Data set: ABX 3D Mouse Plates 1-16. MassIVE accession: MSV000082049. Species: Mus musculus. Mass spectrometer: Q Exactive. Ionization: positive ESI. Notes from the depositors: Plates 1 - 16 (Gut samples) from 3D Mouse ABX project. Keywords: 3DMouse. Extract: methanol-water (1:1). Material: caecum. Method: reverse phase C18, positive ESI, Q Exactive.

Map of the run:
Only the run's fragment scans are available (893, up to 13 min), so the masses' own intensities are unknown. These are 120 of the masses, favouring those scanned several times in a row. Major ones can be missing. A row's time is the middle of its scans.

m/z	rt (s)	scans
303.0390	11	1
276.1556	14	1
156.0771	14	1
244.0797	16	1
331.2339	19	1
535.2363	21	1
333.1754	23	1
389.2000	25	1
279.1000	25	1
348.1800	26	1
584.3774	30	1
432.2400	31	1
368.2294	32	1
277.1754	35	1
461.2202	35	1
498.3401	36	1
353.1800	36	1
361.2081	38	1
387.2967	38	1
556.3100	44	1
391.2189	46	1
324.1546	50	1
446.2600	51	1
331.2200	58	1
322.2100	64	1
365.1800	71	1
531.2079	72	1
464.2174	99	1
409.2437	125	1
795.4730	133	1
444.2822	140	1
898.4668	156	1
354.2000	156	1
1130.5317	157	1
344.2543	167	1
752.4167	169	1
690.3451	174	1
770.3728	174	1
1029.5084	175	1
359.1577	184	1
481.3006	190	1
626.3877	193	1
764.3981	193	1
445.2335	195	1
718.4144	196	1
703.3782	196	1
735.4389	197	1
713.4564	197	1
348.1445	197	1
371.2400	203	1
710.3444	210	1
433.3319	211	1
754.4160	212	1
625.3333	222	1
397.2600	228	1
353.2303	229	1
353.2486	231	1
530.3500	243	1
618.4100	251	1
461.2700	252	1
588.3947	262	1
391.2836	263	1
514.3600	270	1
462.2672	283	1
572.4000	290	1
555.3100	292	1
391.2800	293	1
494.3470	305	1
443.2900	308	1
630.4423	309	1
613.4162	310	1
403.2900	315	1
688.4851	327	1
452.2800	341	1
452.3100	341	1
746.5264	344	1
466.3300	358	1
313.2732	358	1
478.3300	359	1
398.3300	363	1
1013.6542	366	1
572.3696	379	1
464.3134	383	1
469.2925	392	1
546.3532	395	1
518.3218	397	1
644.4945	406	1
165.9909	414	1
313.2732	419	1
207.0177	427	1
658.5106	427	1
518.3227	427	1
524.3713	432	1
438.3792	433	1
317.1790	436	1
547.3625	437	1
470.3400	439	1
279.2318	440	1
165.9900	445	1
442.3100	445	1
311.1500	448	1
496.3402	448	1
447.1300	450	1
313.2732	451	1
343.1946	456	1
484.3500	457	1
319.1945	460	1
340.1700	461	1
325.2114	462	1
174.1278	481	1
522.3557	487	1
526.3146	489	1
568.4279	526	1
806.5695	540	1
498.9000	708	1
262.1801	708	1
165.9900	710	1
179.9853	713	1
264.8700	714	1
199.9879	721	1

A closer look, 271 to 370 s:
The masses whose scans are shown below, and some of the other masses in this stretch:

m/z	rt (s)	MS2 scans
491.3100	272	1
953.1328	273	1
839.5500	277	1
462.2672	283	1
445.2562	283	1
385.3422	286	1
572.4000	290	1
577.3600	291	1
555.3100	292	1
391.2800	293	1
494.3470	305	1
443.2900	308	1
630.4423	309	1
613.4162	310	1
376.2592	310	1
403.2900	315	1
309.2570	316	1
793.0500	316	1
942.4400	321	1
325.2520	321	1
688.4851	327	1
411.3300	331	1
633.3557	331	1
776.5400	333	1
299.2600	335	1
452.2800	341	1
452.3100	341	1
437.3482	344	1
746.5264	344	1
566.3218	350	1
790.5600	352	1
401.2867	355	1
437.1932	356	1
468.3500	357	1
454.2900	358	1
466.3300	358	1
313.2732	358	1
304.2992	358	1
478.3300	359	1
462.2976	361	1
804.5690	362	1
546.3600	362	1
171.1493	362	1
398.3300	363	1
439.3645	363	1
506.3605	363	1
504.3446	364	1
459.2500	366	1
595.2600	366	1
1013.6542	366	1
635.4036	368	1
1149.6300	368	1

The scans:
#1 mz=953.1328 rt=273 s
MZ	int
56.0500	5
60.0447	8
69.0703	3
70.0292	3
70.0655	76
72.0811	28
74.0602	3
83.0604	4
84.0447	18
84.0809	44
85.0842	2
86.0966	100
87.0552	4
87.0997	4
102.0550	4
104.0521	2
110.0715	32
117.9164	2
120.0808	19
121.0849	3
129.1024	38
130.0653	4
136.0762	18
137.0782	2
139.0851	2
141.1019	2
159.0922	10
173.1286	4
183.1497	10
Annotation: By mass alone: 129.1024 C6H13N2O+, 110.0715 C5H8N3+, 86.0966 C5H12N+, 84.0809 C5H10N+, 70.0655 C4H8N+. Formula: undetermined. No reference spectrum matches.

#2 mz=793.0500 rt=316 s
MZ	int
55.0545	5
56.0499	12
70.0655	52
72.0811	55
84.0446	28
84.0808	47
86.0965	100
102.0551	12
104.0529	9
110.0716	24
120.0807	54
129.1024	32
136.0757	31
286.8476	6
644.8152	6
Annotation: By mass alone: 120.0807 C8H10N+, 86.0965 C5H12N+, 84.0808 C5H10N+, 72.0811 C4H10N+, 70.0655 C4H8N+. Formula: undetermined. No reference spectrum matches.

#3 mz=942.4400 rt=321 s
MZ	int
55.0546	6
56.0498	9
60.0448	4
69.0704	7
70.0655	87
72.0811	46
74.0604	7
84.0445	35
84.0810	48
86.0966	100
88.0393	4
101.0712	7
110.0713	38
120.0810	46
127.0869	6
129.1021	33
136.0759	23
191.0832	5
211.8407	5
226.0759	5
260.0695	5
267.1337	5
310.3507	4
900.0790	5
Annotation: By mass alone: 120.0810 C8H10N+, 86.0966 C5H12N+, 84.0810 C5H10N+, 72.0811 C4H10N+, 70.0655 C4H8N+. Formula: undetermined. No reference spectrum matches.

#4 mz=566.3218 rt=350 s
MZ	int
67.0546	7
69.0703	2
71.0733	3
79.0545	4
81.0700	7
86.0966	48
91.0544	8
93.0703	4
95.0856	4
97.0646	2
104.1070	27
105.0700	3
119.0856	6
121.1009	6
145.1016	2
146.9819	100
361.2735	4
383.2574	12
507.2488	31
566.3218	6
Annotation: Neutral losses: C3H9N to 507.2488. C28H50NNaO7P+; most likely C28H50NO7P as [M+Na]+. No structure assigned. (p = 0.98) Likely class: Glycerophospholipids.

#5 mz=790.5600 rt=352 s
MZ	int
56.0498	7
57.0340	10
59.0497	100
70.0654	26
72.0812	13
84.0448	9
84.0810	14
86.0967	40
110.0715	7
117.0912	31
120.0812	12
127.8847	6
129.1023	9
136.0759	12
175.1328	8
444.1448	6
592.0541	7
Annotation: By mass alone: 117.0912 C6H13O2+, 86.0967 C5H12N+, 84.0810 C5H10N+, 70.0654 C4H8N+, 59.0497 C3H7O+. Formula: undetermined. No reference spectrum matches.

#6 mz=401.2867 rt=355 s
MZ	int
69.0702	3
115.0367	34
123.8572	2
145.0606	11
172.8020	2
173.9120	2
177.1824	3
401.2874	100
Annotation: Tentative composition C20H42NaO6+. This scan alone may not settle the call. (p = 0.58)

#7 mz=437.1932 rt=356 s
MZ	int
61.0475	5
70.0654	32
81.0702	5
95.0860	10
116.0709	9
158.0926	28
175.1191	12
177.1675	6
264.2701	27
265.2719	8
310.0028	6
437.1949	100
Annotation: By mass alone: 158.0926 C6H12N3O2+, 116.0709 C5H10NO2+, 95.0860 C7H11+, 81.0702 C6H9+, 70.0654 C4H8N+. Formula: undetermined. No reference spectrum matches.

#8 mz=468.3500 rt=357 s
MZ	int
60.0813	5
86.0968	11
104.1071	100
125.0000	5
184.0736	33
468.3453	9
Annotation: By mass alone: 104.1071 C5H14NO+, 86.0968 C5H12N+. Formula: undetermined. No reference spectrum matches.

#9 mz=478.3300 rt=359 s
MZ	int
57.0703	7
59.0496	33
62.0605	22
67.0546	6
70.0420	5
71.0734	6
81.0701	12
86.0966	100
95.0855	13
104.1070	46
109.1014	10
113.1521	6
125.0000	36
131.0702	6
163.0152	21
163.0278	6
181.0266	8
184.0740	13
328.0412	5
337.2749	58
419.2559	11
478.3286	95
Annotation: Neutral losses: C3H9N to 419.2559. Tentatively the lipid LPC O-16:2 (C24H48NO6P, [M+H]+). (p = 0.65)

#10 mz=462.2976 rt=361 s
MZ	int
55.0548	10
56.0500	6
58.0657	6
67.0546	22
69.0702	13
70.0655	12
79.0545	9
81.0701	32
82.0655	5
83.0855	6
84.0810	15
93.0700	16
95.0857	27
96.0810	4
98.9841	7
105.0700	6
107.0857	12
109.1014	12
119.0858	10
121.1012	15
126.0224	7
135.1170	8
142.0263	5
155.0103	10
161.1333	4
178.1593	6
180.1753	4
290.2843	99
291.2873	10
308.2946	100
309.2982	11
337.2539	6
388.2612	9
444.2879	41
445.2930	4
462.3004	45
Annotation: Neutral losses: H2O to 444.2879. Probably LPE O-18:3, C23H44NO6P, as [M+H]+. (p = 0.85)

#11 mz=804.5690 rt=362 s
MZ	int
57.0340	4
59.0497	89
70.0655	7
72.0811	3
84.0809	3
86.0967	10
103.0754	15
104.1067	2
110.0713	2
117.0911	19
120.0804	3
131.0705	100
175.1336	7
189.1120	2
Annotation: Tentative composition C39H82NO15+. (p = 0.69).
Possible structures for C39H78O15 [M+NH4]+ (probability): CC(O)COC(C)COC(C)COC(C)COC(C)COC(C)COC(C)COC(C)COC(C)COC(C)COC(C)COC(C)COC(C)C(=O)O (in silico) 0.11; CC(O)COC(C)COC(C)COC(C)COC(C)COC(C)COC(C)COC(C)COC(C)COC(C)COC(C)COC(C)COCCC(=O)O 0.06; something else 0.83

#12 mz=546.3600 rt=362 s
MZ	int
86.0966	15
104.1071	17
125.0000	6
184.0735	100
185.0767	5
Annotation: By mass alone: 104.1071 C5H14NO+, 86.0966 C5H12N+. Formula: undetermined. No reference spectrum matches.

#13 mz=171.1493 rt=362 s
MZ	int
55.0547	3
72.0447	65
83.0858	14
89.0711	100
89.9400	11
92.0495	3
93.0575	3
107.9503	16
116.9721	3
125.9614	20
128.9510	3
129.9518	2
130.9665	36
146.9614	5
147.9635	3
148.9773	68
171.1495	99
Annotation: Tentatively 3-Cyclohexyl-1,1-dimethylurea, CN(C)C(=O)NC1CCCCC1 or a related isomer (C9H18N2O, [M+H]+). (p = 0.65).
Possible structures for C9H18N2O [M+H]+ (probability): 3-Cyclohexyl-1,1-dimethylurea, CN(C)C(=O)NC1CCCCC1 0.35; something else 0.65

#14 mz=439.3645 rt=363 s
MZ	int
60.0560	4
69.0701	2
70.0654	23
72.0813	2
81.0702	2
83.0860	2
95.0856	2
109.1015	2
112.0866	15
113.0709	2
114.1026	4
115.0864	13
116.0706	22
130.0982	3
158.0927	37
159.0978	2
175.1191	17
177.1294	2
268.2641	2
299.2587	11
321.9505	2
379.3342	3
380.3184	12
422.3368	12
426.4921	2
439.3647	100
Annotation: Tentatively the lipid FA 18:1 amide of arginine (C24H46N4O3, [M+H]+). (p = 0.52)

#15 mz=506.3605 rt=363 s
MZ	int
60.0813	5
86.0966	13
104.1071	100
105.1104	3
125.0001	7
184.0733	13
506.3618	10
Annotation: Probably LPC O-18:2, C26H52NO6P, as [M+H]+. (p = 0.78)

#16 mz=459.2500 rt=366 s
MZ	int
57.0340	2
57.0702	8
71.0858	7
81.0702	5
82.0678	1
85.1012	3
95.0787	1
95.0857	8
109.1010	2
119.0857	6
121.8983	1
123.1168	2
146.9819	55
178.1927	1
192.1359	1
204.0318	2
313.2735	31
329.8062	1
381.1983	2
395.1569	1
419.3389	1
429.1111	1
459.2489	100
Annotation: Tentative composition C21H41NaO7P+. (p = 0.59). Likely class: Glycerophospholipids.
Possible structures for C21H41O7P [M+Na]+ (probability): CCCCCCCCCCCCCCCC(=O)OCC(O)COP1(=O)OCCO1 (in silico) 0.12; something else 0.88

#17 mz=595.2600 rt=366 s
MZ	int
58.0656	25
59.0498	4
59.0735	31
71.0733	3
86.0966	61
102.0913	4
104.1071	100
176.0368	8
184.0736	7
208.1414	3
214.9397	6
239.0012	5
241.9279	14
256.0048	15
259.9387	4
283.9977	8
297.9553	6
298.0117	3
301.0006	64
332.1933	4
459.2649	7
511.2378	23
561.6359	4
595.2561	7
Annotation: By mass alone: 104.1071 C5H14NO+, 86.0966 C5H12N+, 58.0656 C3H8N+. Formula: undetermined. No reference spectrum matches.

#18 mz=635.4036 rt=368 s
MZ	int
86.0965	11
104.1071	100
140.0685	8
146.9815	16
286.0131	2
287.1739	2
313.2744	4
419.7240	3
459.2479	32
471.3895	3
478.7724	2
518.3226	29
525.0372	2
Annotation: By mass alone: 104.1071 C5H14NO+, 86.0965 C5H12N+. Formula: undetermined. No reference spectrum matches.

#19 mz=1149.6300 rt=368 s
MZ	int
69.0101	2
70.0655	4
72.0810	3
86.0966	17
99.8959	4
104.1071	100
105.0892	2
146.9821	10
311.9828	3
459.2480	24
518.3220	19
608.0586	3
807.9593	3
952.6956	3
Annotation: By mass alone: 104.1071 C5H14NO+, 86.0966 C5H12N+. Formula: undetermined. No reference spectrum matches.

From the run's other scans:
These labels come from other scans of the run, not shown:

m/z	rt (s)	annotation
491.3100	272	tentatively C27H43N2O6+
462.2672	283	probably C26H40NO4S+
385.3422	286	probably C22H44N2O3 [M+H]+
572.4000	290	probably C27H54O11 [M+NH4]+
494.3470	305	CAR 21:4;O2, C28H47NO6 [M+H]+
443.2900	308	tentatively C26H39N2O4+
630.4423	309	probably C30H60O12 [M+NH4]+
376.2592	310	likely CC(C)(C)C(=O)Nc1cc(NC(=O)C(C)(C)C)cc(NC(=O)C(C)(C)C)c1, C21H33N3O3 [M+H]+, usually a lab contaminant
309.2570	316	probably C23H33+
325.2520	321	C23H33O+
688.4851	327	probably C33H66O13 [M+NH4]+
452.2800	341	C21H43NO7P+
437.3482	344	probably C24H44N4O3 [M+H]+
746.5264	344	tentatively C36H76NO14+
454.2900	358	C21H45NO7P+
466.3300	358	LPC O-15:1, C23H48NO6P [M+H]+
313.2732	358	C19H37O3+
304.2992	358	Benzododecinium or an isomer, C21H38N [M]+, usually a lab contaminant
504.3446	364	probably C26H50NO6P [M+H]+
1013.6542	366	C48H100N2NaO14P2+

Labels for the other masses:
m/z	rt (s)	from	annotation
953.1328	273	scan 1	unknown
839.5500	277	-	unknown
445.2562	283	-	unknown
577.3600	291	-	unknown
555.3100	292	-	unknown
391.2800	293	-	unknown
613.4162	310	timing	probably [M+H]+ of the molecule that gives 630.4423 (C30H60O12)
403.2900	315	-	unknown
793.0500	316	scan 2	unknown
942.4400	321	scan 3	unknown
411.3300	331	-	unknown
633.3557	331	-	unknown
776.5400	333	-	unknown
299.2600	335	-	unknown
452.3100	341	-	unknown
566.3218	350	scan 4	probably C28H50NO7P [M+Na]+
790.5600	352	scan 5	unknown
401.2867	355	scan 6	tentatively C20H42NaO6+
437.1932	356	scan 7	unknown
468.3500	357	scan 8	unknown
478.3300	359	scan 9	tentatively LPC O-16:2, C24H48NO6P [M+H]+
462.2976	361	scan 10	likely LPE O-18:3, C23H44NO6P [M+H]+
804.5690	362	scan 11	tentatively C39H82NO15+
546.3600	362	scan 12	unknown
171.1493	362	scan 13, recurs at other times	tentatively 3-Cyclohexyl-1,1-dimethylurea or an isomer, C9H18N2O [M+H]+ (perhaps background, or a peak's tail)
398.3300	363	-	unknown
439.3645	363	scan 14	tentatively FA 18:1 amide of arginine, C24H46N4O3 [M+H]+
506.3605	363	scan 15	likely LPC O-18:2, C26H52NO6P [M+H]+
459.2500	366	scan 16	tentatively C21H41NaO7P+
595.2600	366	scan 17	unknown
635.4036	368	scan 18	unknown
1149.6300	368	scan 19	unknown

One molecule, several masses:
- At 309 s, 2 masses probably come from one molecule, C30H60O12: 630.4423 [M+NH4]+ and 613.4162 [M+H]+.